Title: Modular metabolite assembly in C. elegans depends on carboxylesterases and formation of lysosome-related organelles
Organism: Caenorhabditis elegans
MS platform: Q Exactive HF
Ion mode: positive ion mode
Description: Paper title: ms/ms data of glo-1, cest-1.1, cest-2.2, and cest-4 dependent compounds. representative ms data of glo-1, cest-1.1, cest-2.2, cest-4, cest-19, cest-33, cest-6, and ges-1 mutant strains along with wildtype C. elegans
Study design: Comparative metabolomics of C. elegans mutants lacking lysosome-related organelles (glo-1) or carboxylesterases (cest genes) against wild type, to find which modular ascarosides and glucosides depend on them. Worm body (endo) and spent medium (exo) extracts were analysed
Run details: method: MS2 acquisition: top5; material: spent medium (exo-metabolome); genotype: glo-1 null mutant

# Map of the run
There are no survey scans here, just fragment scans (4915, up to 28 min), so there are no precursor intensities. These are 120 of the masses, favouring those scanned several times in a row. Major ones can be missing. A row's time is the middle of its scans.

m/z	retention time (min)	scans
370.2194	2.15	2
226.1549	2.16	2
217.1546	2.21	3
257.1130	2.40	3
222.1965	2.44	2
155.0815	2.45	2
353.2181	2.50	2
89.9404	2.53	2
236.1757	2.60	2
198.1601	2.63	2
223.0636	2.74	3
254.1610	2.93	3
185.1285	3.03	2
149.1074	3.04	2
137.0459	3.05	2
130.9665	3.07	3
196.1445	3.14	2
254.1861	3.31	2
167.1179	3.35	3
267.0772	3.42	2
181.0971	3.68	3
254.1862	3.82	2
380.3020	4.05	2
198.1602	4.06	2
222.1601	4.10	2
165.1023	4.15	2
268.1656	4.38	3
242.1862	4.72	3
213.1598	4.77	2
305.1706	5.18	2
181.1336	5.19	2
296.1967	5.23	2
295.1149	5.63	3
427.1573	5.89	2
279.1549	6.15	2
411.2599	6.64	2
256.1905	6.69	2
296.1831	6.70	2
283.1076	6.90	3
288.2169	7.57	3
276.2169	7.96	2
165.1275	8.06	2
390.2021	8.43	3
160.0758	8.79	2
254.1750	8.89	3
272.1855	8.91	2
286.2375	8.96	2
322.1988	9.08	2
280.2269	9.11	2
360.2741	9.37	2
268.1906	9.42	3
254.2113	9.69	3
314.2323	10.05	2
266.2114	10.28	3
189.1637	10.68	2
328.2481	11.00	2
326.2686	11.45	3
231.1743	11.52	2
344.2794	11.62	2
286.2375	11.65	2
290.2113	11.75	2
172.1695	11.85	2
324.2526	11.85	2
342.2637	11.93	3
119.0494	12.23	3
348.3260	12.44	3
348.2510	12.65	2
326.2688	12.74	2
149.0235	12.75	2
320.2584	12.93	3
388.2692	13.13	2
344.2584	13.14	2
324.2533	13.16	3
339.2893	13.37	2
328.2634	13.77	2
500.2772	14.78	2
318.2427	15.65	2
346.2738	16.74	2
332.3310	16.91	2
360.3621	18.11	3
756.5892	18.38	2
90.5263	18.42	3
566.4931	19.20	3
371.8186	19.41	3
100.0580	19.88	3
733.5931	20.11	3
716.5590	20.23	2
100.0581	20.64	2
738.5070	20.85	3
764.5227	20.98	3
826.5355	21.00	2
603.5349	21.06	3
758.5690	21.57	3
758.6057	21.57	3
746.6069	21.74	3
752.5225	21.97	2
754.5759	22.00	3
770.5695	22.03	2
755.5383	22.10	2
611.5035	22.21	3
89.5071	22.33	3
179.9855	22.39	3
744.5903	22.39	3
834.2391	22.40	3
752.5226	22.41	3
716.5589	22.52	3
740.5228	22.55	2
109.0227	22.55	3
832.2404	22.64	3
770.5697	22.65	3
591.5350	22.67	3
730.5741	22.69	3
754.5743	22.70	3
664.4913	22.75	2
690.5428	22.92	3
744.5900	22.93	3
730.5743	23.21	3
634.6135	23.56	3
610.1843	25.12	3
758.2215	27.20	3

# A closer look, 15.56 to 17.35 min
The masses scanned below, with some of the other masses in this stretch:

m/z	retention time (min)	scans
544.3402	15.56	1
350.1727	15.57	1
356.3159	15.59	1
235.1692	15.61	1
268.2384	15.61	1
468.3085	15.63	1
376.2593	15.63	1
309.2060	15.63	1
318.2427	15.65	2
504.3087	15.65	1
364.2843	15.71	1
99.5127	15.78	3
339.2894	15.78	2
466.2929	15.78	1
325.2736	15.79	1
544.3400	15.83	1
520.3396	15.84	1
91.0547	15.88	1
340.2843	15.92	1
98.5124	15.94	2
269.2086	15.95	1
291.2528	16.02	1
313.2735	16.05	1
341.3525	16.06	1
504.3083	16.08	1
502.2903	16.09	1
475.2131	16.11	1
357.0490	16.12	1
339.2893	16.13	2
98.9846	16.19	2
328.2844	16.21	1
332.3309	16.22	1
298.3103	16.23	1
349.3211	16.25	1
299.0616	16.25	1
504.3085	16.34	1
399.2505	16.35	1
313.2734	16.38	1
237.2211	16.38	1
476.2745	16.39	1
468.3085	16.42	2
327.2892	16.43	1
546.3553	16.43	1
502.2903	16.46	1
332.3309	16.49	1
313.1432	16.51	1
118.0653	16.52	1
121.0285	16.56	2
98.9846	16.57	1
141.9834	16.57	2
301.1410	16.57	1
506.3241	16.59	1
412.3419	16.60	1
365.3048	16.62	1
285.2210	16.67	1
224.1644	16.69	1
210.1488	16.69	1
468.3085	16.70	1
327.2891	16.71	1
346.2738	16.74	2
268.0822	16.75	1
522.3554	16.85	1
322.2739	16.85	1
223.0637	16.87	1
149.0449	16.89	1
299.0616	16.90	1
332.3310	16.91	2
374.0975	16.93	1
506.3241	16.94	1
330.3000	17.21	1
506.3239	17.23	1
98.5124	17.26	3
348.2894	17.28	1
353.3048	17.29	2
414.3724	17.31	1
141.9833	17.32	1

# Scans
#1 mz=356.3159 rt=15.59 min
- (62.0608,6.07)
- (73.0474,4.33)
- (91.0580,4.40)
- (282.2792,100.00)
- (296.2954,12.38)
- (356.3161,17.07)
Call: The ion is C21H42NO3+.

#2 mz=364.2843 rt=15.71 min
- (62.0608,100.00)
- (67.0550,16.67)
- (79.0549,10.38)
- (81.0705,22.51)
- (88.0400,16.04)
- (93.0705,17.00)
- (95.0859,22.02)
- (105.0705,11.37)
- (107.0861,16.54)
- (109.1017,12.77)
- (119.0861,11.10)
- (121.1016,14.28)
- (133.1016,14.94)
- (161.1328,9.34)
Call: Likely formula C22H37NO3 ([M+H]+, ion C22H38NO3+). (p = 0.78).
Peaks: m/z 161.1328 C12H17+; m/z 133.1016 C10H13+; m/z 121.1016 C9H13+; m/z 119.0861 C9H11+; m/z 109.1017 C8H13+; m/z 107.0861 C8H11+; m/z 105.0705 C8H9+; m/z 95.0859 C7H11+; m/z 93.0705 C7H9+; m/z 88.0400 C3H6NO2+; m/z 81.0705 C6H9+; m/z 79.0549 C6H7+; m/z 67.0550 C5H7+; m/z 62.0608 C2H8NO+

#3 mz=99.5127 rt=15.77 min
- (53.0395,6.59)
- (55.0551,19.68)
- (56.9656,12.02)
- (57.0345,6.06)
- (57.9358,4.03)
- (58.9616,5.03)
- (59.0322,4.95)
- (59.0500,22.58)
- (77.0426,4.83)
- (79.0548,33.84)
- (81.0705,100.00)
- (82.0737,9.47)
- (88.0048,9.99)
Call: Unassigned.

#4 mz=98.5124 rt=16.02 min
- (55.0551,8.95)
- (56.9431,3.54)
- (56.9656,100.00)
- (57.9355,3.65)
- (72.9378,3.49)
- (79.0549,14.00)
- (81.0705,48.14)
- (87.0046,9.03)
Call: Unknown.

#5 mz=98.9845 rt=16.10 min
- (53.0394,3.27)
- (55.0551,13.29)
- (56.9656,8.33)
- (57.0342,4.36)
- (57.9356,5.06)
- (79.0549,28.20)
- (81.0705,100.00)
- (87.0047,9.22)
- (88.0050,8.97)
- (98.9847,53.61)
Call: The ion is H4O4P+. Possibly formed in the source. Much of the strong signal is not assigned to this ion.

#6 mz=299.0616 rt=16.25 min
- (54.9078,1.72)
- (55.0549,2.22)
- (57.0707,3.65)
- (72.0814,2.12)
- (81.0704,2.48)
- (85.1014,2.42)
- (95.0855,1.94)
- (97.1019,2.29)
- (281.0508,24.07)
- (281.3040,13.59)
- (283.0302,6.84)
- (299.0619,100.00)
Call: Tentative composition C12H16N2O3PS+.

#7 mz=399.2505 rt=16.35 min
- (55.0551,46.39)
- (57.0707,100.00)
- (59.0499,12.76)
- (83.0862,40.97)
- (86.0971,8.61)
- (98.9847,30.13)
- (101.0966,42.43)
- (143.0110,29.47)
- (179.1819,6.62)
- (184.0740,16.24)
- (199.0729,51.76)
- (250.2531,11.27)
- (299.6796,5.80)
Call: [M+H]+ of C18H39O7P: Tri(butoxyethyl)phosphate, CCCCOCCOP(=O)(OCCOCCCC)OCCOCCCC, or an isomer much like it. (p = 0.93).
Structure candidates for C18H39O7P [M+H]+, most likely first: Tri(butoxyethyl)phosphate, CCCCOCCOP(=O)(OCCOCCCC)OCCOCCCC 0.47; none of these 0.53
Peaks: m/z 199.0729 C6H16O5P+; m/z 143.0110 C2H8O5P+; m/z 101.0966 C6H13O+; m/z 98.9847 H4O4P+; m/z 83.0862 C6H11+; m/z 59.0499 C3H7O+; m/z 57.0707 C4H9+; m/z 55.0551 C4H7+

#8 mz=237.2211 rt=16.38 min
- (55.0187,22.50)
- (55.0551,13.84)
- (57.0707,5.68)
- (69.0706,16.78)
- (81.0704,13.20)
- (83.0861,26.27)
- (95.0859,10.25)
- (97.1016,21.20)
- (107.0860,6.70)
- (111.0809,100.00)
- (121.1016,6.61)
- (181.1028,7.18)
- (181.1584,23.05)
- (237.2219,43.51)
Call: The ion is C16H29O+. (p = 1.00).
Peaks: m/z 237.2219 precursor; m/z 121.1016 C9H13+; m/z 111.0809 C7H11O+; m/z 107.0860 C8H11+; m/z 97.1016 C7H13+; m/z 95.0859 C7H11+; m/z 83.0861 C6H11+; m/z 81.0704 C6H9+; m/z 69.0706 C5H9+; m/z 57.0707 C4H9+; m/z 55.0551 C4H7+; m/z 55.0187 C3H3O+

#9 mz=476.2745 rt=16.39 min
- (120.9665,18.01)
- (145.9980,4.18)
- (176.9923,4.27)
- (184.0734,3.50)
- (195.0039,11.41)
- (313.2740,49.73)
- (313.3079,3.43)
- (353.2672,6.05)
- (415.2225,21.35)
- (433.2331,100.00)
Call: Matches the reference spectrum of LPE 16:0: C21H44NO7P, ion [M+Na]+.
Peaks: m/z 433.2331 C19H39NaO7P+ (C2H5N lost); m/z 415.2225 C19H37NaO6P+ (C2H7NO lost); m/z 353.2672 C19H38NaO4+; m/z 195.0039 C3H9NaO6P+; m/z 176.9923 C3H7NaO5P+; m/z 145.9980 C2H6NNaO3P+

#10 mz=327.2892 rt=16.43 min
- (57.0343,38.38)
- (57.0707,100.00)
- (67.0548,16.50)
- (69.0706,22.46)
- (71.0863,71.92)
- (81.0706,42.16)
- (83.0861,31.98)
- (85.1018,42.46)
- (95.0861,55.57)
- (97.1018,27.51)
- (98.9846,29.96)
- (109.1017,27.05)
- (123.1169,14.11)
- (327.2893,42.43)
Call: Lipid MG 17:0 (C20H40O4, [M+H-H2O]+); chains and positions are not fixed. (p = 0.94).
Peaks: m/z 327.2893 precursor; m/z 123.1169 C9H15+; m/z 109.1017 C8H13+; m/z 97.1018 C7H13+; m/z 95.0861 C7H11+; m/z 85.1018 C6H13+; m/z 83.0861 C6H11+; m/z 81.0706 C6H9+; m/z 71.0863 C5H11+; m/z 69.0706 C5H9+; m/z 67.0548 C5H7+; m/z 57.0707 C4H9+; m/z 57.0343 C3H5O+

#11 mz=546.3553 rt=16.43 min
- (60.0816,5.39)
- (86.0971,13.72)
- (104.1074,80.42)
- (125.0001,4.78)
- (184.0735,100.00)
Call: LPC 20:3, C28H52NO7P, [M+H]+; lysophosphatidylcholine by its class-specific fragments.
Peaks: m/z 184.0735 C5H15NO4P+; m/z 125.0001 C2H6O4P+; m/z 104.1074 C5H14NO+; m/z 86.0971 C5H12N+; m/z 60.0816 C3H10N+

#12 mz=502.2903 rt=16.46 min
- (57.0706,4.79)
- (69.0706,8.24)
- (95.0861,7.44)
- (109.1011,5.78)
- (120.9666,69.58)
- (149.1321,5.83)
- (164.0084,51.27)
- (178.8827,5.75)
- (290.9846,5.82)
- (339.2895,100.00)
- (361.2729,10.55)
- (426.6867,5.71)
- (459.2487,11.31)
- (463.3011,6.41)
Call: Likely formula C23H46NO7P ([M+Na]+, ion C23H46NNaO7P+). (p = 0.96).
Peaks: m/z 361.2729 C21H38NaO3+; m/z 339.2895 C19H40NaO3+; m/z 164.0084 C2H8NNaO4P+; m/z 109.1011 C8H13+; m/z 95.0861 C7H11+; m/z 69.0706 C5H9+; m/z 57.0706 C4H9+

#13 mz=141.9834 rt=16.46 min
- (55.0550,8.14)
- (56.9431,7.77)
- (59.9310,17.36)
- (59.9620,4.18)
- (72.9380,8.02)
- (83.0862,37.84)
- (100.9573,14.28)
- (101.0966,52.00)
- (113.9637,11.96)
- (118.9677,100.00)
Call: Reads as inorganic or metal-containing ion. (p = 0.80)

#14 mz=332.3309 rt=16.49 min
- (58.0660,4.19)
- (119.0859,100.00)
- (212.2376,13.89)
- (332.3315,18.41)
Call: [M]+ of C23H42N; probably dodecyl-[(4-ethylphenyl)methyl]-dimethylazanium, CCCCCCCCCCCC[N+](C)(C)Cc1ccc(CC)cc1 or a near isomer. (p = 0.72).
Peaks: m/z 332.3315 precursor; m/z 212.2376 C14H30N+; m/z 119.0859 C9H11+; m/z 58.0660 C3H8N+

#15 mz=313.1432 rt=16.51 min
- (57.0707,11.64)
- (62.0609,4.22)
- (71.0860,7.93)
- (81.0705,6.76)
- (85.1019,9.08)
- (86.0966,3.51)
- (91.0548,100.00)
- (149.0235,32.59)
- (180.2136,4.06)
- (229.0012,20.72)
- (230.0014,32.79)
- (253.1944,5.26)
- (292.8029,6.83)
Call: [M+H]+ of C19H20O4; probably Benzyl butyl phthalate, CCCCOC(=O)c1ccccc1C(=O)OCc1ccccc1 or a near isomer. (p = 0.88). Class: Benzene and substituted derivatives.
Peaks: m/z 149.0235 C8H5O3+; m/z 91.0548 C7H7+; m/z 85.1019 C6H13+; m/z 81.0705 C6H9+; m/z 71.0860 C5H11+; m/z 57.0707 C4H9+

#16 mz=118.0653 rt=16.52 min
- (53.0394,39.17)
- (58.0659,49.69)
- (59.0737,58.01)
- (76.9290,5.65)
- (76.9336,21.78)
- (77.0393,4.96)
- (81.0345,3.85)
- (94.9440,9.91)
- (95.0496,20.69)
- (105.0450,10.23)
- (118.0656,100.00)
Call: The ion is C8H8N+.

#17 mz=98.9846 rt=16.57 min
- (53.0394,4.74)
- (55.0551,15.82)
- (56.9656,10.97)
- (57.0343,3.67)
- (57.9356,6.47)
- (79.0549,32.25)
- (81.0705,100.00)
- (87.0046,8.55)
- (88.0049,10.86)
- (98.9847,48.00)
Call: Tentative composition H4O4P+. Possibly formed in the source. Much of the strong signal is not assigned to this ion.

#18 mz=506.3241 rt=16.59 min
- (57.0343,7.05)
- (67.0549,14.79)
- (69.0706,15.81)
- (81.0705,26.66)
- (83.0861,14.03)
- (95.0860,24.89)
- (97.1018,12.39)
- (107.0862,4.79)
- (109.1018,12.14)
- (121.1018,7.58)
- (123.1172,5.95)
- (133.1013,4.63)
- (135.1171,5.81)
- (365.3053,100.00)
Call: Fragments are those of a lysophosphatidylethanolamine. Mass fits LPE 20:2, C25H48NO7P, as [M+H]+. Double-bond position and branching are not determined.
Peaks: m/z 135.1171 C10H15+; m/z 133.1013 C10H13+; m/z 123.1172 C9H15+; m/z 121.1018 C9H13+; m/z 109.1018 C8H13+; m/z 107.0862 C8H11+; m/z 97.1018 C7H13+; m/z 95.0860 C7H11+; m/z 83.0861 C6H11+; m/z 81.0705 C6H9+; m/z 69.0706 C5H9+; m/z 67.0549 C5H7+; m/z 57.0343 C3H5O+

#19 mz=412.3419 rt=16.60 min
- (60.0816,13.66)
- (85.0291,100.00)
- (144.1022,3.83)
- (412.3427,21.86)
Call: The ion is C24H46NO4+. (p = 1.00). Class: Fatty Acyls.
Peaks: m/z 412.3427 precursor; m/z 85.0291 C4H5O2+; m/z 60.0816 C3H10N+

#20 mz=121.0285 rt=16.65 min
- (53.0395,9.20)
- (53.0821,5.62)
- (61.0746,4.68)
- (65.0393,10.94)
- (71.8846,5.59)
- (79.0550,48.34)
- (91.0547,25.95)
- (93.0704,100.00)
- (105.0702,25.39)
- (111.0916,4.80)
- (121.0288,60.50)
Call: The ion is C7H5O2+. Much of the strong signal is not assigned to this ion.

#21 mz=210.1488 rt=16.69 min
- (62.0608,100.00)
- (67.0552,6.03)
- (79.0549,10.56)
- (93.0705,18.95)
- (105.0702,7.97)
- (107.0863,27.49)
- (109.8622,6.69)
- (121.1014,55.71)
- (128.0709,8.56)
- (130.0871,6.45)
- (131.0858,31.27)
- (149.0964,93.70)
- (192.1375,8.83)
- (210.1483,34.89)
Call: The ion is C12H20NO2+. (p = 1.00).
Peaks: m/z 210.1483 precursor; m/z 149.0964 C10H13O+ (C2H7NO lost); m/z 131.0858 C10H11+; m/z 130.0871 C6H12NO2+ (C6H8 lost); m/z 128.0709 C6H10NO2+ (C6H10 lost); m/z 121.1014 C9H13+ (C3H7NO2 lost); m/z 107.0863 C8H11+; m/z 105.0702 C8H9+; m/z 93.0705 C7H9+; m/z 79.0549 C6H7+; m/z 67.0552 C5H7+; m/z 62.0608 C2H8NO+

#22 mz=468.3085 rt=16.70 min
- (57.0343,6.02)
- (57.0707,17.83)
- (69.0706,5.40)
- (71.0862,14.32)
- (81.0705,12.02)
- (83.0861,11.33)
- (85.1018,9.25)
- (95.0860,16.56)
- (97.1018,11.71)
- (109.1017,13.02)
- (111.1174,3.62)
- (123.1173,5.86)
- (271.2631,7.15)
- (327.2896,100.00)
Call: Fragments are those of a lysophosphatidylethanolamine. Mass fits LPE 17:0, C22H46NO7P, as [M+H]+.
Peaks: m/z 123.1173 C9H15+; m/z 109.1017 C8H13+; m/z 97.1018 C7H13+; m/z 95.0860 C7H11+; m/z 85.1018 C6H13+; m/z 83.0861 C6H11+; m/z 81.0705 C6H9+; m/z 71.0862 C5H11+; m/z 69.0706 C5H9+; m/z 57.0707 C4H9+; m/z 57.0343 C3H5O+

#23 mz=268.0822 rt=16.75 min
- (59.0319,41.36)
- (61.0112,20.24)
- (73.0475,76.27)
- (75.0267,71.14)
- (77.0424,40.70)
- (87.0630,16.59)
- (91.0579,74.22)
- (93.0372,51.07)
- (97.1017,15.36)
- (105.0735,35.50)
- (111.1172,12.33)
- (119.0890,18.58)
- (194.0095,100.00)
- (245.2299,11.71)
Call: No annotation.

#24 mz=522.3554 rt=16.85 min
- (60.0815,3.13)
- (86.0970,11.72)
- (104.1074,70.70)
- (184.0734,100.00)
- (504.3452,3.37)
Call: lysophosphatidylcholine; LPC 18:1; C26H52NO7P; [M+H]+.
Peaks: m/z 184.0734 C5H15NO4P+; m/z 104.1074 C5H14NO+; m/z 86.0970 C5H12N+

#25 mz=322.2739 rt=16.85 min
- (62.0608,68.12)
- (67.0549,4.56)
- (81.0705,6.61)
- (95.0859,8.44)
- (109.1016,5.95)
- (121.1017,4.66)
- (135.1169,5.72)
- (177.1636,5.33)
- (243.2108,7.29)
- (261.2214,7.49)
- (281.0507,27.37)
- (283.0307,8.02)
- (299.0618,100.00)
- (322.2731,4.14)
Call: Fragments are those of a N-acylethanolamine. Mass fits NAE 18:3, C20H35NO2, as [M+H]+.
Peaks: m/z 322.2731 precursor; m/z 261.2214 C18H29O+ (C2H7NO lost); m/z 243.2108 C18H27+; m/z 177.1636 C13H21+; m/z 135.1169 C10H15+; m/z 121.1017 C9H13+; m/z 109.1016 C8H13+; m/z 95.0859 C7H11+; m/z 81.0705 C6H9+; m/z 67.0549 C5H7+; m/z 62.0608 C2H8NO+

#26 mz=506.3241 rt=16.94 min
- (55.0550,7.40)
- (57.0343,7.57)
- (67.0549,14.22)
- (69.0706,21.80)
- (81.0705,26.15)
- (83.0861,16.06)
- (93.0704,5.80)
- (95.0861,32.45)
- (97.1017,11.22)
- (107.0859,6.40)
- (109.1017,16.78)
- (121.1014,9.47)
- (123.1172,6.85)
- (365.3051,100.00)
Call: [M+H]+ of LPE 20:2, C25H48NO7P (rule-based lipid annotation). The chain is known only by its carbons and double bonds.
Peaks: m/z 123.1172 C9H15+; m/z 121.1014 C9H13+; m/z 109.1017 C8H13+; m/z 107.0859 C8H11+; m/z 97.1017 C7H13+; m/z 95.0861 C7H11+; m/z 93.0704 C7H9+; m/z 83.0861 C6H11+; m/z 81.0705 C6H9+; m/z 69.0706 C5H9+; m/z 67.0549 C5H7+; m/z 57.0343 C3H5O+; m/z 55.0550 C4H7+

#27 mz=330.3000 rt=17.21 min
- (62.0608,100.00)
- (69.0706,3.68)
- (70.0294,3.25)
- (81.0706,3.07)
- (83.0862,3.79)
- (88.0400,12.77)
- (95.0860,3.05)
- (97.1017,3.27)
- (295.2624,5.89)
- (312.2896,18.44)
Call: Likely formula C19H39NO3 ([M+H]+, ion C19H40NO3+). (p = 0.99).
Structure candidates for C19H39NO3 [M+H]+, most likely first: CCCCCCCCCCCCCCC(O)CC(=O)NCCO (in silico) 0.13; none of these 0.87
Peaks: m/z 88.0400 C3H6NO2+; m/z 62.0608 C2H8NO+

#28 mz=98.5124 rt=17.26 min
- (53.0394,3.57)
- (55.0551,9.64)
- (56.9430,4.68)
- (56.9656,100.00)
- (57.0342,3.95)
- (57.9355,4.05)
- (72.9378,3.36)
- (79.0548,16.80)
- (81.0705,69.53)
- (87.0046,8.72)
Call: Unassigned.

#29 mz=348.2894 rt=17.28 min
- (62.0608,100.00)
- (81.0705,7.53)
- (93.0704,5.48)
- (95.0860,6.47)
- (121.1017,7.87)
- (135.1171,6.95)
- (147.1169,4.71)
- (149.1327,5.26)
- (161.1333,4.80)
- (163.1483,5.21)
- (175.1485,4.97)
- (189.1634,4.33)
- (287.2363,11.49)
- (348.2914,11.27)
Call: Lipid: NAE 20:4 (C22H37NO2, [M+H]+).
Peaks: m/z 348.2914 precursor; m/z 175.1485 C13H19+; m/z 163.1483 C12H19+; m/z 161.1333 C12H17+; m/z 149.1327 C11H17+; m/z 147.1169 C11H15+; m/z 135.1171 C10H15+; m/z 121.1017 C9H13+; m/z 95.0860 C7H11+; m/z 93.0704 C7H9+; m/z 81.0705 C6H9+; m/z 62.0608 C2H8NO+

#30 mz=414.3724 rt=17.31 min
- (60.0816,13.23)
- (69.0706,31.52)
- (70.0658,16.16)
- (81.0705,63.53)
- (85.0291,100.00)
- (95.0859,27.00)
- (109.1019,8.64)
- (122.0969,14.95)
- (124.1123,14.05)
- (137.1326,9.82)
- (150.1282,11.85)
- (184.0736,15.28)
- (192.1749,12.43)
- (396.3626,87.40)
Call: Losses from the precursor: H2O to 396.3626. By mass alone: 150.1282 C10H16N+, 137.1326 C10H17+, 124.1123 C8H14N+, 122.0969 C8H12N+, 109.1019 C8H13+, 95.0859 C7H11+, 85.0291 C4H5O2+, 81.0705 C6H9+, 70.0658 C4H8N+, 69.0706 C5H9+.

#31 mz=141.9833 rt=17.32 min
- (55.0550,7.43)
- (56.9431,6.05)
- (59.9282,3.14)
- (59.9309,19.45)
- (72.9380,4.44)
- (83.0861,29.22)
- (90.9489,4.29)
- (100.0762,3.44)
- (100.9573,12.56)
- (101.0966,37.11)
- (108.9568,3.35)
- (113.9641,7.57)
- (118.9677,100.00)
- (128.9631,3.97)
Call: Reads as inorganic or metal-containing ion. (p = 0.80)

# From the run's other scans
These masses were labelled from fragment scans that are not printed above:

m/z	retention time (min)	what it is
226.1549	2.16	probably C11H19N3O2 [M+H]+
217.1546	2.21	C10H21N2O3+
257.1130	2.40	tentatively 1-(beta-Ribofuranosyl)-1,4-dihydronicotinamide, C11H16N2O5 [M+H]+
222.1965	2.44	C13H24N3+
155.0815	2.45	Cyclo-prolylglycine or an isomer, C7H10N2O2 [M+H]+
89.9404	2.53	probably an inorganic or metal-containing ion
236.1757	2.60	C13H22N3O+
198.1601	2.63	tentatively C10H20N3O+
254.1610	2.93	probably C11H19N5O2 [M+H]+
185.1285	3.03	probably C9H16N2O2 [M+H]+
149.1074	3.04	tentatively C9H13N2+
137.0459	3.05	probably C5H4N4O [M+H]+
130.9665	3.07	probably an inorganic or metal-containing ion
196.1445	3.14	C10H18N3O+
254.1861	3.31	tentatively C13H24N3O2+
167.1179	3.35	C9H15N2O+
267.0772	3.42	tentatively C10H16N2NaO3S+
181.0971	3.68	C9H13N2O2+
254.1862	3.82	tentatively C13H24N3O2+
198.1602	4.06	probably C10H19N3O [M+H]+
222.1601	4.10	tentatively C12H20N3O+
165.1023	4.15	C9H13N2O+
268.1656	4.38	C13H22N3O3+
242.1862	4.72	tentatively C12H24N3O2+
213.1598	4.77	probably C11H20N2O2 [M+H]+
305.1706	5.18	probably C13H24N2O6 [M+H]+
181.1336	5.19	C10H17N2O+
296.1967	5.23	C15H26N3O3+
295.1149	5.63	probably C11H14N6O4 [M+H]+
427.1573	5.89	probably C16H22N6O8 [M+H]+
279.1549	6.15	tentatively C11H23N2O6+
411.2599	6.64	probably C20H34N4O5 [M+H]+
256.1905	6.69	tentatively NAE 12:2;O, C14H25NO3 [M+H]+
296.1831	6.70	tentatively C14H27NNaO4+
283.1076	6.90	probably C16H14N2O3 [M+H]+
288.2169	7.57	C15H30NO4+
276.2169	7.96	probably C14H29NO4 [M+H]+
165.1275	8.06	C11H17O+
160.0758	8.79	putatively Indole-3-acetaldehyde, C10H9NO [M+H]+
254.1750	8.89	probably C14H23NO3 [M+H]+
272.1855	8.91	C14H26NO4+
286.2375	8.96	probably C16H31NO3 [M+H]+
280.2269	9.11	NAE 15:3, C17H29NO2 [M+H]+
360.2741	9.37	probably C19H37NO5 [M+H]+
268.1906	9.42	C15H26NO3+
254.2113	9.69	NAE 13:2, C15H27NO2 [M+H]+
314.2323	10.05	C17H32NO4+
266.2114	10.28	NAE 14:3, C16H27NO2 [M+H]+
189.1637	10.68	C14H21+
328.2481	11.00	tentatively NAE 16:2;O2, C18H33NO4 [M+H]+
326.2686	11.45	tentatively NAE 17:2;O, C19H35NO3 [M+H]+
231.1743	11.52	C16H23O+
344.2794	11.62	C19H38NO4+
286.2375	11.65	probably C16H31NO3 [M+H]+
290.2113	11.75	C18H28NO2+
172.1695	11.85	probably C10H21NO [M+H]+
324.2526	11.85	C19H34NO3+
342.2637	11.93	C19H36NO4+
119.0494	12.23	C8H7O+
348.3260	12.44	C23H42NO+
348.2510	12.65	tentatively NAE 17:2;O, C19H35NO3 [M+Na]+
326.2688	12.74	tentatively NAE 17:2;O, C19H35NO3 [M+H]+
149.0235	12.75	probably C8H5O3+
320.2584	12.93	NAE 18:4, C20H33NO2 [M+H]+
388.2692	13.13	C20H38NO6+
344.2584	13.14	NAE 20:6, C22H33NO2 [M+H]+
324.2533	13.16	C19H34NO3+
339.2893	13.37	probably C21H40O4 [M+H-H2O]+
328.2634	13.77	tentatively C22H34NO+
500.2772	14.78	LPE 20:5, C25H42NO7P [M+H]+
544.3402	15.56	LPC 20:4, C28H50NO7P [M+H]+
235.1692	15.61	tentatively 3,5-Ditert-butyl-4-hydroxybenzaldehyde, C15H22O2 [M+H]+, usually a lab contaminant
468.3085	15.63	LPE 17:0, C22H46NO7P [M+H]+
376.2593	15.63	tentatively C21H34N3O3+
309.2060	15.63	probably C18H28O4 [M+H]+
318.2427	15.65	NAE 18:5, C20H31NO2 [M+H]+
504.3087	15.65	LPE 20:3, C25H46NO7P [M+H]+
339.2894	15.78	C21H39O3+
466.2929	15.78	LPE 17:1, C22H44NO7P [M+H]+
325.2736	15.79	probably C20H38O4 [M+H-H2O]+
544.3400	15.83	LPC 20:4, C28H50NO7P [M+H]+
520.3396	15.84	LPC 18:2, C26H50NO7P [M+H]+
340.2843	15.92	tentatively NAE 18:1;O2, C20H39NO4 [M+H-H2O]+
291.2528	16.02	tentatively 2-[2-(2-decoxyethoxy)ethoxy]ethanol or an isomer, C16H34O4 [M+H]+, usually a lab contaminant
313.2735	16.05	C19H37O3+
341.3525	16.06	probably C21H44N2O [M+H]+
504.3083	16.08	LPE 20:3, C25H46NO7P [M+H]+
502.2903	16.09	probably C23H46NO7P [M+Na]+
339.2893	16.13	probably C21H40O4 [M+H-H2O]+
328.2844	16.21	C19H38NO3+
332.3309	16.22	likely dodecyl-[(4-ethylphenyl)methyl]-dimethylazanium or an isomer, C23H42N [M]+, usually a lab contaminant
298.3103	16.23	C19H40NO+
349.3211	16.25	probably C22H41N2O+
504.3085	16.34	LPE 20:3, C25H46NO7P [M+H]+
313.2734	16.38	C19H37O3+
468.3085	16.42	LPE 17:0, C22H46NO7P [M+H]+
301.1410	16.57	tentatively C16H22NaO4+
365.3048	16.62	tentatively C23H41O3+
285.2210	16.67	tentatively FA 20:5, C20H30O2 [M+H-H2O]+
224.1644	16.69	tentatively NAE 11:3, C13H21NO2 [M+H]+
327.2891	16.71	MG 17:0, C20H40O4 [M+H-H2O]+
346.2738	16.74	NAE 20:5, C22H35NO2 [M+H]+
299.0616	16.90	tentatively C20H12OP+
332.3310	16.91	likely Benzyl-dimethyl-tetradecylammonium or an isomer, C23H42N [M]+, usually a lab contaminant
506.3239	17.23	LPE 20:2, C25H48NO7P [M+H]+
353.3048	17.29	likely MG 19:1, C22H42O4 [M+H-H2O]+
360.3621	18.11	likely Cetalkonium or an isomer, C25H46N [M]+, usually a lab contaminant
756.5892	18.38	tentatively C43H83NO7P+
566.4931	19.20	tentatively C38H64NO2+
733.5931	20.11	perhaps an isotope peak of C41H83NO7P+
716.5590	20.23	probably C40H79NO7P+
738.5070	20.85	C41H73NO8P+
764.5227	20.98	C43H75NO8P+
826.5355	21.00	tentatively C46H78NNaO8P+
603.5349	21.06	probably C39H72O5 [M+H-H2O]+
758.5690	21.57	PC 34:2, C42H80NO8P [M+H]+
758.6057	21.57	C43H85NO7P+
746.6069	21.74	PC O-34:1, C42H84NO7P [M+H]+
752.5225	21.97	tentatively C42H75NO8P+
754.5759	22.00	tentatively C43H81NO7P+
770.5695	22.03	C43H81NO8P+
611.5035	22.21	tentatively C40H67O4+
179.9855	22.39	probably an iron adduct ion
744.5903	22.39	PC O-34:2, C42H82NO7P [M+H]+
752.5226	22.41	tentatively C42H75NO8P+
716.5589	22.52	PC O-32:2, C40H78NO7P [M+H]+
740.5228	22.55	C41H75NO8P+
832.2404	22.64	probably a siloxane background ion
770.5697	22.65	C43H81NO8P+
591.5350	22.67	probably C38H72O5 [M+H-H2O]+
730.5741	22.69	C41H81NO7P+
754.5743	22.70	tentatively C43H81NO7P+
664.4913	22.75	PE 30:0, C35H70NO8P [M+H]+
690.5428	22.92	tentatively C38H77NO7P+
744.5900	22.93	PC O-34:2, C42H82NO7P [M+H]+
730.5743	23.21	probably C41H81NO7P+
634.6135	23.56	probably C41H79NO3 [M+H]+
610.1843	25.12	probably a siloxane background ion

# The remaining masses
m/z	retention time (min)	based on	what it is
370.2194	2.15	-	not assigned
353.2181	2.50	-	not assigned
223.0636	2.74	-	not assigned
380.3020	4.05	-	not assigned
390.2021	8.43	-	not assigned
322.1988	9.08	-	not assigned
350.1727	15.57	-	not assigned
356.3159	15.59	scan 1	probably C21H42NO3+
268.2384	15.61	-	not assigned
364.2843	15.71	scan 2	probably C22H37NO3 [M+H]+
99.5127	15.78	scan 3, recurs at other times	not assigned (perhaps background, or a peak's tail)
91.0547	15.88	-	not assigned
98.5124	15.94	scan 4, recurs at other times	not assigned (perhaps background, or a peak's tail)
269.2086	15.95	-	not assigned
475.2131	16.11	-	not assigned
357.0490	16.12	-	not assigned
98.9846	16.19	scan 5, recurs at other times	probably H4O4P+ (the spectrum may be mixed) (perhaps background, or a peak's tail)
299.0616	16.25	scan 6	tentatively C12H16N2O3PS+
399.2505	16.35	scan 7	Tri(butoxyethyl)phosphate or an isomer, C18H39O7P [M+H]+, usually a lab contaminant
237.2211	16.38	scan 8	C16H29O+
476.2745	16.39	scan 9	putatively LPE 16:0, C21H44NO7P [M+Na]+
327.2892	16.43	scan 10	MG 17:0, C20H40O4 [M+H-H2O]+
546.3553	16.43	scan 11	LPC 20:3, C28H52NO7P [M+H]+
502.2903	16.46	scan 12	probably C23H46NO7P [M+Na]+
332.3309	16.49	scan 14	likely dodecyl-[(4-ethylphenyl)methyl]-dimethylazanium or an isomer, C23H42N [M]+, usually a lab contaminant
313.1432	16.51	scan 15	likely Benzyl butyl phthalate or an isomer, C19H20O4 [M+H]+, usually a lab contaminant
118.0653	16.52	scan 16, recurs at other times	probably C8H8N+ (perhaps background, or a peak's tail)
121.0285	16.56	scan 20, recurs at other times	probably C7H5O2+ (the spectrum may be mixed) (perhaps background, or a peak's tail)
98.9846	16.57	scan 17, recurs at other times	tentatively H4O4P+ (the spectrum may be mixed) (perhaps background, or a peak's tail)
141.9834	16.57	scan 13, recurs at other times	probably an inorganic or metal-containing ion (perhaps background, or a peak's tail)
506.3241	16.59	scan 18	LPE 20:2, C25H48NO7P [M+H]+
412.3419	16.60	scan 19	C24H46NO4+
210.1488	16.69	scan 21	C12H20NO2+
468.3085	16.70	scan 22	LPE 17:0, C22H46NO7P [M+H]+
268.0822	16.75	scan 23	not assigned
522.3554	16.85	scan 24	LPC 18:1, C26H52NO7P [M+H]+
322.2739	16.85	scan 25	NAE 18:3, C20H35NO2 [M+H]+
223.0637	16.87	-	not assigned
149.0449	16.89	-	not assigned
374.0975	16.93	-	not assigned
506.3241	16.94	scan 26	LPE 20:2, C25H48NO7P [M+H]+
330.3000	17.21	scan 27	probably C19H39NO3 [M+H]+
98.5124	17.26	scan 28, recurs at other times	not assigned (perhaps background, or a peak's tail)
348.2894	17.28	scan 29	NAE 20:4, C22H37NO2 [M+H]+
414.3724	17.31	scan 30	not assigned
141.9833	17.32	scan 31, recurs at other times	probably an inorganic or metal-containing ion (perhaps background, or a peak's tail)
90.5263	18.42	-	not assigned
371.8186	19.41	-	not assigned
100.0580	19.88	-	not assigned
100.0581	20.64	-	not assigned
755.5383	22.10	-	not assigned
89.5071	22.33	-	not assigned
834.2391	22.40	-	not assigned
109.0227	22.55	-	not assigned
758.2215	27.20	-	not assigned